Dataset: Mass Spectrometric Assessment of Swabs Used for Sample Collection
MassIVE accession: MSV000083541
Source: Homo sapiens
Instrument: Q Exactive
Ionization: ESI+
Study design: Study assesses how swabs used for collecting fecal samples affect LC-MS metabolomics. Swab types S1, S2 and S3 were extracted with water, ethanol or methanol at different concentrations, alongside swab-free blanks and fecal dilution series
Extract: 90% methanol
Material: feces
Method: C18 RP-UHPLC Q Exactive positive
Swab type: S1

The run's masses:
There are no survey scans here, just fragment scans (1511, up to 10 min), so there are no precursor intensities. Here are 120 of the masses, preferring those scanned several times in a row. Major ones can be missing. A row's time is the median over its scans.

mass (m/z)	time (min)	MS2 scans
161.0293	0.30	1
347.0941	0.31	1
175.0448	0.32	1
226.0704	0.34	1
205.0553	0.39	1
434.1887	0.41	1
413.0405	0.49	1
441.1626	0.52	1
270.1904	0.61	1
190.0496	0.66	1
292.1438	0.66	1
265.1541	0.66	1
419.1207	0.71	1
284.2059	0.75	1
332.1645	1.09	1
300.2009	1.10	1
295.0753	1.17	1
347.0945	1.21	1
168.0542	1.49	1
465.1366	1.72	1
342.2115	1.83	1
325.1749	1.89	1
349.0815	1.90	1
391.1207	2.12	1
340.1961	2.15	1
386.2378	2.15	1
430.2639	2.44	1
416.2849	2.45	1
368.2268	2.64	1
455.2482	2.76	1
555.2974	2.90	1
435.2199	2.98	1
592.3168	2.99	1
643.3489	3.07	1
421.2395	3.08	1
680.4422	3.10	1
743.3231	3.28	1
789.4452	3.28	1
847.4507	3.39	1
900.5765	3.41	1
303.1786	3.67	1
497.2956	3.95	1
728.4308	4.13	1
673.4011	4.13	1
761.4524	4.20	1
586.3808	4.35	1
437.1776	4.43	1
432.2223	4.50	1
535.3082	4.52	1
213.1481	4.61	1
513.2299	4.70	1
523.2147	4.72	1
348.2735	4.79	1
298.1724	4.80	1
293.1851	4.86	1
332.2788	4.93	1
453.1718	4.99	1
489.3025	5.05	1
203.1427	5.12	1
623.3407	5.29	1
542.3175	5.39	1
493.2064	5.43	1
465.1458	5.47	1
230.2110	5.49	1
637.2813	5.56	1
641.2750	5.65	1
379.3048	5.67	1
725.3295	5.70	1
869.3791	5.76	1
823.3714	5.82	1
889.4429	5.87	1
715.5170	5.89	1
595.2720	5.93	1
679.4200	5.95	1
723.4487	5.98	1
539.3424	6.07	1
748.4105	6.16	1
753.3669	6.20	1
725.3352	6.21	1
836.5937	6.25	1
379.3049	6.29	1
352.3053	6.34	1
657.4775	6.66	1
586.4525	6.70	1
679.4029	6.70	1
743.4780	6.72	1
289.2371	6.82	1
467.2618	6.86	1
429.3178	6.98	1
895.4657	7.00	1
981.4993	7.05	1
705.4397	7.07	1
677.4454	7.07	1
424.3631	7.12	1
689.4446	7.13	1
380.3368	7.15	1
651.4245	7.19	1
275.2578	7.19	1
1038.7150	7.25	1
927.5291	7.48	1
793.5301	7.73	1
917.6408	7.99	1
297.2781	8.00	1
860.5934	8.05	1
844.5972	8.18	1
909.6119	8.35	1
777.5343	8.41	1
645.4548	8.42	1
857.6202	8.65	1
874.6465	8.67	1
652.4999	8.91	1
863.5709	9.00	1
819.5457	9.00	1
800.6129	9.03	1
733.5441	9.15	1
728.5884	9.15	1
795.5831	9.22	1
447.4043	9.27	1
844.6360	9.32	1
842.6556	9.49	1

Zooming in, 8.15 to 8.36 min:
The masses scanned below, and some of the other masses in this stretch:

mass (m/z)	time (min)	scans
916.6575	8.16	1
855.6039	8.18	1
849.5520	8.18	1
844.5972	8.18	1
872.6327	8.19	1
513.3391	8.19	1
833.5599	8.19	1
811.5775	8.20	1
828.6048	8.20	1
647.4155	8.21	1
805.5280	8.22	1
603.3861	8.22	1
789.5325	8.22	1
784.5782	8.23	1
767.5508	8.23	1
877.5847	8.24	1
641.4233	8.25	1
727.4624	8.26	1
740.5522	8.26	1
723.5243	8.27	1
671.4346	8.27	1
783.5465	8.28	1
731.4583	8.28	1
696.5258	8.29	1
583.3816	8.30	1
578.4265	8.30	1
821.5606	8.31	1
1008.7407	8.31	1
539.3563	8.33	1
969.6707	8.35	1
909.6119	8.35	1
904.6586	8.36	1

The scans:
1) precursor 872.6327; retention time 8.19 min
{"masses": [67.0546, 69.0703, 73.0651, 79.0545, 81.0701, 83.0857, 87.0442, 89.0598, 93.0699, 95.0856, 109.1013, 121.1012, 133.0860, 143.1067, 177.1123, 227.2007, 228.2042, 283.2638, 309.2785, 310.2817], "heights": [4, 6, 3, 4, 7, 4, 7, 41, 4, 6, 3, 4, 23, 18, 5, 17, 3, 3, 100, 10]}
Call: C44H90NO15+; most likely C44H86O15 as [M+NH4]+. No structure assigned.
Candidates for C44H86O15 [M+NH4]+, with the chance of each: CCCCCCCCC=CCCCCCCCC(=O)OCCOCCOCCOCCOCCOCCOCCOCCOCCOCCOCCOCCOCCO (in silico) 19% | not listed 81%
Assigned peaks: m/z 309.2785 C20H37O2+ | m/z 227.2007 C14H27O2+ | m/z 143.1067 C8H15O2+ | m/z 121.1012 C9H13+ | m/z 95.0856 C7H11+ | m/z 93.0699 C7H9+ | m/z 89.0598 C4H9O2+ | m/z 87.0442 C4H7O2+ | m/z 81.0701 C6H9+ | m/z 69.0703 C5H9+ | m/z 67.0546 C5H7+

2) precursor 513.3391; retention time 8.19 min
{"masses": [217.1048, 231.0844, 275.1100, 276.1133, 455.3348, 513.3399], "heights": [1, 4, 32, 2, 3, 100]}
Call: [M+Na]+ of C26H50O8; probably CCCCCCCCCCCCCCCC(=O)OCCOCCOCCOCCOCC(=O)O or a near isomer.
Assigned peaks: m/z 513.3399 C26H50NaO8+ precursor | m/z 455.3348 C24H48NaO6+ loss of C2H2O2 | m/z 275.1100 C10H20NaO7+ | m/z 231.0844 C8H16NaO6+ | m/z 217.1048 C8H18NaO5+

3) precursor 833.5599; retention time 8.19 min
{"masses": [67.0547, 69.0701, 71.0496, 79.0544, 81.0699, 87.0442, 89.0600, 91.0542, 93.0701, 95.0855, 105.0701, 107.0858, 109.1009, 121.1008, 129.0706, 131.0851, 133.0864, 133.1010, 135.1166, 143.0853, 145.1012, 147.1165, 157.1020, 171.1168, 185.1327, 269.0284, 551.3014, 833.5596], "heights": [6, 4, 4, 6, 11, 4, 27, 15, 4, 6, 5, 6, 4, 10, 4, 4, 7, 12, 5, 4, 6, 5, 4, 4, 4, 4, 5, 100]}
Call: Low-mass fragments fit 171.1168 C13H15+, 147.1165 C11H15+, 145.1012 C11H13+, 143.0853 C11H11+, 135.1166 C10H15+, 121.1008 C9H13+, 109.1009 C8H13+, 107.0858 C8H11+, 105.0701 C8H9+, 95.0855 C7H11+, 93.0701 C7H9+, 91.0542 C7H7+, 89.0600 C4H9O2+, 87.0442 C4H7O2+, 81.0699 C6H9+, 79.0544 C6H7+, 71.0496 C4H7O+, 69.0701 C5H9+, 67.0547 C5H7+. Possible markers: 91.0542 (benzyl or tropylium), 89.0600 (polyethylene glycol unit). No confident formula. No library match.

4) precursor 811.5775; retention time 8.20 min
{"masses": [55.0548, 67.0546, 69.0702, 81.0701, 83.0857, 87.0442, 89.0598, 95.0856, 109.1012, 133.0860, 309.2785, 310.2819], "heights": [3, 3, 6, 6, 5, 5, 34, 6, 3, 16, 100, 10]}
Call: [M+H]+ of C42H82O14; a weak lead is CCCCCCCCC=CCCCCCCCC(=O)OCCOCCOCCOCCOCCOCCOCCOCCOCCOCCOCCOCCO or something close to it.
Assigned peaks: m/z 309.2785 C20H37O2+ | m/z 95.0856 C7H11+ | m/z 89.0598 C4H9O2+ | m/z 87.0442 C4H7O2+ | m/z 83.0857 C6H11+ | m/z 81.0701 C6H9+ | m/z 69.0702 C5H9+

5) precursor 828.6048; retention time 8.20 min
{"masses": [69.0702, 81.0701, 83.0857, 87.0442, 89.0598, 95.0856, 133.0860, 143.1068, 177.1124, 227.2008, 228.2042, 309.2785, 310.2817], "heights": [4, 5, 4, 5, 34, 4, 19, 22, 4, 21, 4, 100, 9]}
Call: Elutes with scan 4, and together they fit one molecule, C42H82O14, as [M+H]+ there and [M+NH4]+ here. [M+NH4]+ of C42H82O14; a weak lead is CCCCCCCCC=CCCCCCCCC(=O)OCCOCCOCCOCCOCCOCCOCCOCCOCCOCCOCCOCCO or something close to it. This scan alone may not settle the call.
Assigned peaks: m/z 309.2785 C20H37O2+ | m/z 227.2008 C14H27O2+ | m/z 143.1068 C8H15O2+ | m/z 95.0856 C7H11+ | m/z 89.0598 C4H9O2+ | m/z 87.0442 C4H7O2+ | m/z 81.0701 C6H9+ | m/z 69.0702 C5H9+

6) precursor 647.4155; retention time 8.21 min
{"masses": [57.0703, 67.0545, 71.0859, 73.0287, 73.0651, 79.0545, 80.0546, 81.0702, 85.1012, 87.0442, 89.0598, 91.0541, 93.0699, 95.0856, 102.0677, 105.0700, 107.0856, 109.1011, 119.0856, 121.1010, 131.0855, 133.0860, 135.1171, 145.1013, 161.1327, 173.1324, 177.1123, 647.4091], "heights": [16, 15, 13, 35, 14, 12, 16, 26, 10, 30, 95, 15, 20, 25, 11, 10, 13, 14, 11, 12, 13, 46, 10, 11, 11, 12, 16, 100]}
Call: Low-mass fragments fit 173.1324 C13H17+, 161.1327 C12H17+, 145.1013 C11H13+, 135.1171 C10H15+, 121.1010 C9H13+, 119.0856 C9H11+, 109.1011 C8H13+, 107.0856 C8H11+, 105.0700 C8H9+, 95.0856 C7H11+, 93.0699 C7H9+, 91.0541 C7H7+, 89.0598 C4H9O2+, 87.0442 C4H7O2+, 85.1012 C6H13+, 81.0702 C6H9+, 79.0545 C6H7+, 73.0651 C4H9O+, 73.0287 C3H5O2+, 71.0859 C5H11+, 67.0545 C5H7+, 57.0703 C4H9+. Possible markers: 91.0541 (benzyl or tropylium), 89.0598 (polyethylene glycol unit). Tentative formulas, best first: C37H59O9+, score 0.46. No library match.

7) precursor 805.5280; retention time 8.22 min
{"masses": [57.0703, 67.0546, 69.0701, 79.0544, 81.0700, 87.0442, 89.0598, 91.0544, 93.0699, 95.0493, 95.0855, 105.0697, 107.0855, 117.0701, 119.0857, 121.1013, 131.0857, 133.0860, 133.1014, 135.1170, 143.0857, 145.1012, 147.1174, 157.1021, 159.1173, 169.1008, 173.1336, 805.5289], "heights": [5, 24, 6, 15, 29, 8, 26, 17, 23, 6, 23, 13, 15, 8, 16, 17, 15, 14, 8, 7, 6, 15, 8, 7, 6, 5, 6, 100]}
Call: C40H78NaO14+; most likely C40H78O14 as [M+Na]+. No structure assigned. This ion alone may not settle the call.
Assigned peaks: m/z 805.5289 C40H78NaO14+ precursor | m/z 169.1008 C13H13+ | m/z 159.1173 C12H15+ | m/z 157.1021 C12H13+ | m/z 147.1174 C11H15+ | m/z 145.1012 C11H13+ | m/z 143.0857 C11H11+ | m/z 135.1170 C10H15+ | m/z 121.1013 C9H13+ | m/z 119.0857 C9H11+ | m/z 117.0701 C9H9+ | m/z 107.0855 C8H11+ | m/z 105.0697 C8H9+ | m/z 95.0855 C7H11+ | m/z 95.0493 C6H7O+ | m/z 93.0699 C7H9+ | m/z 91.0544 C7H7+ | m/z 89.0598 C4H9O2+ | m/z 87.0442 C4H7O2+ | m/z 81.0700 C6H9+ | m/z 79.0544 C6H7+ | m/z 69.0701 C5H9+ | m/z 67.0546 C5H7+ | m/z 57.0703 C4H9+

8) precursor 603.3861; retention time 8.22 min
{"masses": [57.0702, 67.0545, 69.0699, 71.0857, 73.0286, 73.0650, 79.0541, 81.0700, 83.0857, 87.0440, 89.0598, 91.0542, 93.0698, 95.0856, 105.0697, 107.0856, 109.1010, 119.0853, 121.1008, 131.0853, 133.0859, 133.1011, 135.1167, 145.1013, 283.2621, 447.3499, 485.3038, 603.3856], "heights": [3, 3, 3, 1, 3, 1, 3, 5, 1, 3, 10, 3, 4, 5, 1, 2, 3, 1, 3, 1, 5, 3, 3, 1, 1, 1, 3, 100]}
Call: Best ion formula, uncertain: C33H56NaO8+.
Assigned peaks: m/z 603.3856 C33H56NaO8+ precursor | m/z 283.2621 C18H35O2+ | m/z 145.1013 C11H13+ | m/z 135.1167 C10H15+ | m/z 121.1008 C9H13+ | m/z 119.0853 C9H11+ | m/z 109.1010 C8H13+ | m/z 107.0856 C8H11+ | m/z 105.0697 C8H9+ | m/z 95.0856 C7H11+ | m/z 93.0698 C7H9+ | m/z 91.0542 C7H7+ | m/z 87.0440 C4H7O2+ | m/z 83.0857 C6H11+ | m/z 81.0700 C6H9+ | m/z 79.0541 C6H7+ | m/z 73.0650 C4H9O+ | m/z 73.0286 C3H5O2+ | m/z 71.0857 C5H11+ | m/z 69.0699 C5H9+ | m/z 67.0545 C5H7+ | m/z 57.0702 C4H9+

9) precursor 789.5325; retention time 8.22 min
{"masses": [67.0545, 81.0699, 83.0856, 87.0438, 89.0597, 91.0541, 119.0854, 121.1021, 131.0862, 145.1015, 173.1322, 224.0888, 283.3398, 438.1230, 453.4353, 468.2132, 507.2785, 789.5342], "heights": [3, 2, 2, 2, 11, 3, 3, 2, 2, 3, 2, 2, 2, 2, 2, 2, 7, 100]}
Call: C40H78NaO13+; most likely C40H78O13 as [M+Na]+. No structure assigned. This ion alone may not settle the call.
Assigned peaks: m/z 789.5342 C40H78NaO13+ precursor | m/z 173.1322 C13H17+ | m/z 145.1015 C11H13+ | m/z 121.1021 C9H13+ | m/z 119.0854 C9H11+ | m/z 91.0541 C7H7+ | m/z 89.0597 C4H9O2+ | m/z 87.0438 C4H7O2+ | m/z 83.0856 C6H11+ | m/z 81.0699 C6H9+ | m/z 67.0545 C5H7+

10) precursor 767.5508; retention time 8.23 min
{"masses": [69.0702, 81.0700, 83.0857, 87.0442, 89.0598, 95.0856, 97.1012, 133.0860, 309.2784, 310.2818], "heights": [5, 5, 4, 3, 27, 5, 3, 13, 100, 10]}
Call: Appears at about the same time as scan 9, and the two masses fit one molecule, C40H78O13, as [M+Na]+ there and [M+H]+ here. The ion is then C40H79O13+.
Candidates for C40H78O13 [M+H]+, with the chance of each: CCCCCCCCC=CCCCCCCCC(=O)OCCOCCOCCOCCOCCOCCOCCOCCOCCOCCOCCO (in silico) 14% | not listed 86%
Assigned peaks: m/z 309.2784 C20H37O2+ | m/z 95.0856 C7H11+ | m/z 89.0598 C4H9O2+ | m/z 83.0857 C6H11+ | m/z 81.0700 C6H9+ | m/z 69.0702 C5H9+

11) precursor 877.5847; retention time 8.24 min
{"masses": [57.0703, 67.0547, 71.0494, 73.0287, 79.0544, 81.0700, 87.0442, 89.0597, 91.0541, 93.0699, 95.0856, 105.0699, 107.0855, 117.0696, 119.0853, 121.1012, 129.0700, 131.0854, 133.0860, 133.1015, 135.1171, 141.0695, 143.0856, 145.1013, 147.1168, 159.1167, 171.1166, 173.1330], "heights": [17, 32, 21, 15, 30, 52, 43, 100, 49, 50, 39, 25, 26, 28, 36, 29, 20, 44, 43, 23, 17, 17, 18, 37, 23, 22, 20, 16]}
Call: Elutes with scan 1, and the two masses fit one molecule, C44H86O15, as [M+NH4]+ there and [M+Na]+ here. So this ion is probably C44H86NaO15+.
Assigned peaks: m/z 173.1330 C13H17+ | m/z 171.1166 C13H15+ | m/z 159.1167 C12H15+ | m/z 147.1168 C11H15+ | m/z 145.1013 C11H13+ | m/z 143.0856 C11H11+ | m/z 141.0695 C11H9+ | m/z 135.1171 C10H15+ | m/z 129.0700 C10H9+ | m/z 121.1012 C9H13+ | m/z 119.0853 C9H11+ | m/z 117.0696 C9H9+ | m/z 107.0855 C8H11+ | m/z 105.0699 C8H9+ | m/z 95.0856 C7H11+ | m/z 93.0699 C7H9+ | m/z 91.0541 C7H7+ | m/z 89.0597 C4H9O2+ | m/z 87.0442 C4H7O2+ | m/z 81.0700 C6H9+ | m/z 79.0544 C6H7+ | m/z 73.0287 C3H5O2+ | m/z 71.0494 C4H7O+ | m/z 67.0547 C5H7+ | m/z 57.0703 C4H9+

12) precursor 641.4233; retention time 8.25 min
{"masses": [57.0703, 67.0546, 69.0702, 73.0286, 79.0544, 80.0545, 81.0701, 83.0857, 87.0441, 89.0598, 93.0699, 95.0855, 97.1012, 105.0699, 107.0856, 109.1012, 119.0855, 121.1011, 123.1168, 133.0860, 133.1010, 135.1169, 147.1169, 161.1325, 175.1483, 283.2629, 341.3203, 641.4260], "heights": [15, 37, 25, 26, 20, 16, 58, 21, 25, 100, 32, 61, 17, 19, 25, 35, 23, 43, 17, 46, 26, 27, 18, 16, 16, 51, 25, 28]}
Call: Low-mass fragments fit 161.1325 C12H17+, 147.1169 C11H15+, 135.1169 C10H15+, 123.1168 C9H15+, 121.1011 C9H13+, 119.0855 C9H11+, 109.1012 C8H13+, 107.0856 C8H11+, 105.0699 C8H9+, 97.1012 C7H13+, 95.0855 C7H11+, 93.0699 C7H9+, 89.0598 C4H9O2+, 87.0441 C4H7O2+, 83.0857 C6H11+, 81.0701 C6H9+, 79.0544 C6H7+, 73.0286 C3H5O2+, 69.0702 C5H9+, 67.0546 C5H7+, 57.0703 C4H9+. Possible markers: 89.0598 (polyethylene glycol unit). Tentative formulas, best first: C35H61O10+, score 0.27. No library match.

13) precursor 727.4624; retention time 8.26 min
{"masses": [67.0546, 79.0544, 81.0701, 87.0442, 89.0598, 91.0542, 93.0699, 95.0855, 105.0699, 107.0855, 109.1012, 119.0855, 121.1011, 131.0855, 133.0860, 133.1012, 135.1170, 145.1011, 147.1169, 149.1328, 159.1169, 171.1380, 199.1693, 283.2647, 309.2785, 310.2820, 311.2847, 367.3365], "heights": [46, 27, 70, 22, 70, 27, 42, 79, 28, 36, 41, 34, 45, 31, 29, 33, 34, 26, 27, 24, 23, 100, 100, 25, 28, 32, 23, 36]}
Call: Tentative formulas, best first: C39H67O12+, score 0.72. The first would be C39H66O12 as [M+H]+. Assuming C39H67O12+: fragment formulas: 367.3365 C27H43+, 309.2785 C20H37O2+, 199.1693 C12H23O2+, 171.1380 C10H19O2+, 159.1169 C12H15+, 149.1328 C11H17+, 147.1169 C11H15+, 145.1011 C11H13+, 135.1170 C10H15+, 121.1011 C9H13+, 119.0855 C9H11+, 109.1012 C8H13+, 107.0855 C8H11+, 105.0699 C8H9+, 95.0855 C7H11+, 93.0699 C7H9+, 91.0542 C7H7+, 89.0598 C4H9O2+, 87.0442 C4H7O2+, 81.0701 C6H9+, 79.0544 C6H7+, 67.0546 C5H7+. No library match.

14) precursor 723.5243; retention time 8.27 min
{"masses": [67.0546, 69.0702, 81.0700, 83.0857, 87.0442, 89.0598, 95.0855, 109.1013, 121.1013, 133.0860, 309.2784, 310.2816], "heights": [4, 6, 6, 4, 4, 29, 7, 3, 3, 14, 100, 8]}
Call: Composition C38H75O12+; not identified further.
Assigned peaks: m/z 309.2784 C20H37O2+ | m/z 95.0855 C7H11+ | m/z 89.0598 C4H9O2+ | m/z 83.0857 C6H11+ | m/z 81.0700 C6H9+ | m/z 69.0702 C5H9+

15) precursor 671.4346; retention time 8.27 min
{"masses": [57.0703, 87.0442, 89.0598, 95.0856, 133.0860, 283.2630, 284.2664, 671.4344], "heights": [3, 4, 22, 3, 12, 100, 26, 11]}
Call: Best ion formula, uncertain: C34H64NaO11+.
Candidates for C34H64O11 [M+Na]+, with the chance of each: CCCCCCCCC=CCCCCCCCC(=O)OCCOCCOCCOCCOCCOCCOCCOCC(=O)O (in silico) 17% | not listed 83%
Assigned peaks: m/z 671.4344 C34H64NaO11+ precursor | m/z 283.2630 C18H35O2+ | m/z 89.0598 C4H9O2+

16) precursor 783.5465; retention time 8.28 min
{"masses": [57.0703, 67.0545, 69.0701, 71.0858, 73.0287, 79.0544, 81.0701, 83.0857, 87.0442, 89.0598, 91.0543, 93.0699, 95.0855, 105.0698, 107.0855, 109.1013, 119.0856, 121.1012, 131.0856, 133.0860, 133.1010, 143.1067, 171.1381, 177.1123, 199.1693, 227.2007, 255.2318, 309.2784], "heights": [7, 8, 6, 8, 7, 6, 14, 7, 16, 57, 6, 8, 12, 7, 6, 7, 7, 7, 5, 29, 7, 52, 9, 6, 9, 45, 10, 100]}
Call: Comes out with scan 7, and together they fit one molecule, C40H78O14, as [M+Na]+ there and [M+H]+ here. The ion is then C40H79O14+.
Assigned peaks: m/z 309.2784 C20H37O2+ | m/z 255.2318 C16H31O2+ | m/z 227.2007 C14H27O2+ | m/z 199.1693 C12H23O2+ | m/z 171.1381 C10H19O2+ | m/z 143.1067 C8H15O2+ | m/z 121.1012 C9H13+ | m/z 119.0856 C9H11+ | m/z 109.1013 C8H13+ | m/z 107.0855 C8H11+ | m/z 105.0698 C8H9+ | m/z 95.0855 C7H11+ | m/z 93.0699 C7H9+ | m/z 91.0543 C7H7+ | m/z 89.0598 C4H9O2+ | m/z 87.0442 C4H7O2+ | m/z 83.0857 C6H11+ | m/z 81.0701 C6H9+ | m/z 79.0544 C6H7+ | m/z 73.0287 C3H5O2+ | m/z 71.0858 C5H11+ | m/z 69.0701 C5H9+ | m/z 67.0545 C5H7+ | m/z 57.0703 C4H9+

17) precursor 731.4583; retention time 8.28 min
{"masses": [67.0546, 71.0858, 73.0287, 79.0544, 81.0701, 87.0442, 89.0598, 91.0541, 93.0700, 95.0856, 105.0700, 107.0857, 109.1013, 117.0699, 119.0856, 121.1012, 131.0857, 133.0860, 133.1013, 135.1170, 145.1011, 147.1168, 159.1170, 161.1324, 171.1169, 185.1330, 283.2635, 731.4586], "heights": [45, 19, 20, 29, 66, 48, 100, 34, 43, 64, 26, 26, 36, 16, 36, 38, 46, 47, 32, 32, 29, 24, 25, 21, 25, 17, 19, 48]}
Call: Low-mass fragments fit 171.1169 C13H15+, 161.1324 C12H17+, 159.1170 C12H15+, 147.1168 C11H15+, 145.1011 C11H13+, 135.1170 C10H15+, 121.1012 C9H13+, 119.0856 C9H11+, 117.0699 C9H9+, 109.1013 C8H13+, 107.0857 C8H11+, 105.0700 C8H9+, 95.0856 C7H11+, 93.0700 C7H9+, 91.0541 C7H7+, 89.0598 C4H9O2+, 87.0442 C4H7O2+, 81.0701 C6H9+, 79.0544 C6H7+, 73.0287 C3H5O2+, 71.0858 C5H11+, 67.0546 C5H7+. Possible markers: 91.0541 (benzyl or tropylium), 89.0598 (polyethylene glycol unit). Tentative formulas, best first: C38H67O13+, score 0.18. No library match.

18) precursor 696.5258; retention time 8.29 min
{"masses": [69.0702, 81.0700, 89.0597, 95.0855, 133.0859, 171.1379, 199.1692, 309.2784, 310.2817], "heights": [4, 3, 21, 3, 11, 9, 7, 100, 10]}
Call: [M+NH4]+ of C36H70O11; a weak lead is CCCCCCCCC=CCCCCCCCC(=O)OCCOCCOCCOCCOCCOCCOCCOCCOCCO or something close to it.
Assigned peaks: m/z 309.2784 C20H37O2+ | m/z 199.1692 C12H23O2+ | m/z 171.1379 C10H19O2+ | m/z 89.0597 C4H9O2+

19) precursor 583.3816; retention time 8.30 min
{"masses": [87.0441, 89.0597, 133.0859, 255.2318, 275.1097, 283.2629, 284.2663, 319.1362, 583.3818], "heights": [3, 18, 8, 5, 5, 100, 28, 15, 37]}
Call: C30H56NaO9+; most likely C30H56O9 as [M+Na]+. No structure assigned.
Candidates for C30H56O9 [M+Na]+, with the chance of each: CCCCCCCCC=CCCCCCCCC(=O)OCCOCCOCCOCCOCCOCC(=O)O (in silico) 21% | not listed 79%
Assigned peaks: m/z 583.3818 C30H56NaO9+ precursor | m/z 319.1362 C12H24NaO8+ | m/z 283.2629 C18H35O2+ | m/z 275.1097 C10H20NaO7+ | m/z 255.2318 C16H31O2+ | m/z 89.0597 C4H9O2+

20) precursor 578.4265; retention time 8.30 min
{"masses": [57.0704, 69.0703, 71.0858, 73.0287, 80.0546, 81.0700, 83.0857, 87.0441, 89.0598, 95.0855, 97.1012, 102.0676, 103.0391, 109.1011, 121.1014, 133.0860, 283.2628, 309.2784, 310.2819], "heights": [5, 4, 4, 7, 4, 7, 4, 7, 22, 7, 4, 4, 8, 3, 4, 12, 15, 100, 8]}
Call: Comes out with scan 19, and together they fit one molecule, C30H56O9, as [M+Na]+ there and [M+NH4]+ here. That would make the ion C30H60NO9+.
Candidates for C30H56O9 [M+NH4]+, with the chance of each: CCCCCCCCC=CCCCCCCCC(=O)OCCOCCOCCOCCOCCOCC(=O)O (in silico) 12% | not listed 88%
Assigned peaks: m/z 309.2784 C20H37O2+ | m/z 283.2628 C18H35O2+ | m/z 121.1014 C9H13+ | m/z 103.0391 C4H7O3+ | m/z 95.0855 C7H11+ | m/z 89.0598 C4H9O2+ | m/z 87.0441 C4H7O2+ | m/z 81.0700 C6H9+ | m/z 73.0287 C3H5O2+ | m/z 69.0703 C5H9+ | m/z 57.0704 C4H9+

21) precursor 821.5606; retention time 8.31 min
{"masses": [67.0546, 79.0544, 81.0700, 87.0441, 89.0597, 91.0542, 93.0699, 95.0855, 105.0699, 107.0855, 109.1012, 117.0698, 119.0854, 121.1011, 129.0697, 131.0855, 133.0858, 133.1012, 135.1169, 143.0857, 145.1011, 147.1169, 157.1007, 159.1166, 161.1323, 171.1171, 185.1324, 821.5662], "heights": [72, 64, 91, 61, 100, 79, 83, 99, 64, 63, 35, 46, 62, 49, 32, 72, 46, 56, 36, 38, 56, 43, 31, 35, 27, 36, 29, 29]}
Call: Low-mass fragments fit 171.1171 C13H15+, 161.1323 C12H17+, 159.1166 C12H15+, 157.1007 C12H13+, 147.1169 C11H15+, 145.1011 C11H13+, 143.0857 C11H11+, 135.1169 C10H15+, 129.0697 C10H9+, 121.1011 C9H13+, 119.0854 C9H11+, 117.0698 C9H9+, 109.1012 C8H13+, 107.0855 C8H11+, 105.0699 C8H9+, 95.0855 C7H11+, 93.0699 C7H9+, 91.0542 C7H7+, 89.0597 C4H9O2+, 87.0441 C4H7O2+, 81.0700 C6H9+, 79.0544 C6H7+, 67.0546 C5H7+. Possible markers: 91.0542 (benzyl or tropylium), 89.0597 (polyethylene glycol unit). No confident formula. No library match.

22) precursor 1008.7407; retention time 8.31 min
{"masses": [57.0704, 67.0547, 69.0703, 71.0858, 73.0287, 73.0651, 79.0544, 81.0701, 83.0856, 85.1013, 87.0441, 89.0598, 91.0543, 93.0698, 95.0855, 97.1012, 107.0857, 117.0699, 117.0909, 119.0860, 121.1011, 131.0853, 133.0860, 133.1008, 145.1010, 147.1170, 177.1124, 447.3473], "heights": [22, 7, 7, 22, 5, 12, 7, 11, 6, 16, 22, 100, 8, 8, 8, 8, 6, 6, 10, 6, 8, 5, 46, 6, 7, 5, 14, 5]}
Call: [M+NH4]+ of C50H102O18; a weak lead is CCCCCCCCCCCCCCCCOCCOCCOCCOCCOCCOCCOCCOCCOCCOCCOCCOCCOCCOCCOCCOCCOCCO or something close to it. This scan alone may not settle the call.
Assigned peaks: m/z 447.3473 C28H47O4+ | m/z 147.1170 C11H15+ | m/z 145.1010 C11H13+ | m/z 121.1011 C9H13+ | m/z 119.0860 C9H11+ | m/z 117.0909 C6H13O2+ | m/z 117.0699 C9H9+ | m/z 107.0857 C8H11+ | m/z 97.1012 C7H13+ | m/z 95.0855 C7H11+ | m/z 93.0698 C7H9+ | m/z 91.0543 C7H7+ | m/z 89.0598 C4H9O2+ | m/z 87.0441 C4H7O2+ | m/z 85.1013 C6H13+ | m/z 83.0856 C6H11+ | m/z 81.0701 C6H9+ | m/z 79.0544 C6H7+ | m/z 73.0651 C4H9O+ | m/z 73.0287 C3H5O2+ | m/z 71.0858 C5H11+ | m/z 69.0703 C5H9+ | m/z 67.0547 C5H7+ | m/z 57.0704 C4H9+

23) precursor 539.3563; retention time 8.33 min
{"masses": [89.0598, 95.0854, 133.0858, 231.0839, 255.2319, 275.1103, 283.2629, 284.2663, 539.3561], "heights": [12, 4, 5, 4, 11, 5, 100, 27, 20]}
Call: C28H52NaO8+; most likely C28H52O8 as [M+Na]+. No structure assigned.
Candidates for C28H52O8 [M+Na]+, with the chance of each: CCCCCCCCC=CCCCCCCCC(=O)OCCOCCOCCOCCOCC(=O)O (in silico) 19% | not listed 81%
Assigned peaks: m/z 539.3561 C28H52NaO8+ precursor | m/z 283.2629 C18H35O2+ | m/z 275.1103 C10H20NaO7+ | m/z 255.2319 C16H31O2+

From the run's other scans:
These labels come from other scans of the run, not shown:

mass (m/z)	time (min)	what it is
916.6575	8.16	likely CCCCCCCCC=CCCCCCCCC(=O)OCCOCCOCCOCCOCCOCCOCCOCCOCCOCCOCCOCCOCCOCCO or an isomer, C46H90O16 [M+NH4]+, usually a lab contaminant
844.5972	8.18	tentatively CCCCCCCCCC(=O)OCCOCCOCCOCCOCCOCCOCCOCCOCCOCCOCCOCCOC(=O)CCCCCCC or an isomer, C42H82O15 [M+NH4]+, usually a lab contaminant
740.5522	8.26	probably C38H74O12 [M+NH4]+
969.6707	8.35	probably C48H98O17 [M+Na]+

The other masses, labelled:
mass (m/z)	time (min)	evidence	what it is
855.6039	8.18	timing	probably [M+H]+ of the molecule that gives 872.6327 (C44H86O15)
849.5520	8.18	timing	probably [M+Na]+ of the molecule that gives 844.5972 (C42H82O15), usually a lab contaminant
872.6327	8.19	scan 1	probably C44H86O15 [M+NH4]+
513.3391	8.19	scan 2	likely CCCCCCCCCCCCCCCC(=O)OCCOCCOCCOCCOCC(=O)O or an isomer, C26H50O8 [M+Na]+, usually a lab contaminant
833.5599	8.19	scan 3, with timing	probably [M+Na]+ of the molecule that gives 811.5775 (C42H82O14), usually a lab contaminant
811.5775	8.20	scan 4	tentatively CCCCCCCCC=CCCCCCCCC(=O)OCCOCCOCCOCCOCCOCCOCCOCCOCCOCCOCCOCCO or an isomer, C42H82O14 [M+H]+, usually a lab contaminant
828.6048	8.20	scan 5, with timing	probably [M+NH4]+ of the molecule that gives 811.5775 (C42H82O14), usually a lab contaminant
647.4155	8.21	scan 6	unknown
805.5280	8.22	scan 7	probably C40H78O14 [M+Na]+
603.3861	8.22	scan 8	tentatively C33H56NaO8+
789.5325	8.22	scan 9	probably C40H78O13 [M+Na]+
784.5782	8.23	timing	probably [M+NH4]+ of the molecule that gives 789.5325 (C40H78O13)
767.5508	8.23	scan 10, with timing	probably [M+H]+ of the molecule that gives 789.5325 (C40H78O13)
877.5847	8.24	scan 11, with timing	probably [M+Na]+ of the molecule that gives 872.6327 (C44H86O15)
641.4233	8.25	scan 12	unknown
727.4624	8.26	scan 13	unknown
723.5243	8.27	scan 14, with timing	probably [M+H]+ of the molecule that gives 740.5522 (C38H74O12)
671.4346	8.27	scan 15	tentatively C34H64NaO11+
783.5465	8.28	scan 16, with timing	probably [M+H]+ of the molecule that gives 805.5280 (C40H78O14)
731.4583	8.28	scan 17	unknown
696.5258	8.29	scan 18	tentatively CCCCCCCCC=CCCCCCCCC(=O)OCCOCCOCCOCCOCCOCCOCCOCCOCCO or an isomer, C36H70O11 [M+NH4]+, usually a lab contaminant
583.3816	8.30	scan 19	probably C30H56O9 [M+Na]+
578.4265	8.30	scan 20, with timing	probably [M+NH4]+ of the molecule that gives 583.3816 (C30H56O9)
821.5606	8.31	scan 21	unknown
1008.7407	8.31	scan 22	tentatively CCCCCCCCCCCCCCCCOCCOCCOCCOCCOCCOCCOCCOCCOCCOCCOCCOCCOCCOCCOCCOCCOCCO or an isomer, C50H102O18 [M+NH4]+, usually a lab contaminant
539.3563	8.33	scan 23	probably C28H52O8 [M+Na]+
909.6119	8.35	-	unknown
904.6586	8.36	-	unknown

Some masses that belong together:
- At 8.18 min, 2 masses probably come from one molecule, tentatively CCCCCCCCCC(=O)OCCOCCOCCOCCOCCOCCOCCOCCOCCOCCOCCOCCOC(=O)CCCCCCC or an isomer (C42H82O15), usually a lab contaminant: 844.5972 [M+NH4]+ and 849.5520 [M+Na]+.
- At 8.19 min, 3 masses probably come from one molecule, C44H86O15: 872.6327 [M+NH4]+, 855.6039 [M+H]+ and 877.5847 [M+Na]+.
- At 8.20 min, 3 masses probably come from one molecule, tentatively CCCCCCCCC=CCCCCCCCC(=O)OCCOCCOCCOCCOCCOCCOCCOCCOCCOCCOCCOCCO or an isomer (C42H82O14), usually a lab contaminant: 811.5775 [M+H]+, 833.5599 [M+Na]+ and 828.6048 [M+NH4]+.
- At 8.22 min, 2 masses probably come from one molecule, C40H78O14: 805.5280 [M+Na]+ and 783.5465 [M+H]+.
- At 8.22 min, 3 masses probably come from one molecule, C40H78O13: 789.5325 [M+Na]+, 767.5508 [M+H]+ and 784.5782 [M+NH4]+.
- At 8.26 min, 2 masses probably come from one molecule, C38H74O12: 740.5522 [M+NH4]+ and 723.5243 [M+H]+.
- At 8.30 min, 2 masses probably come from one molecule, C30H56O9: 583.3816 [M+Na]+ and 578.4265 [M+NH4]+.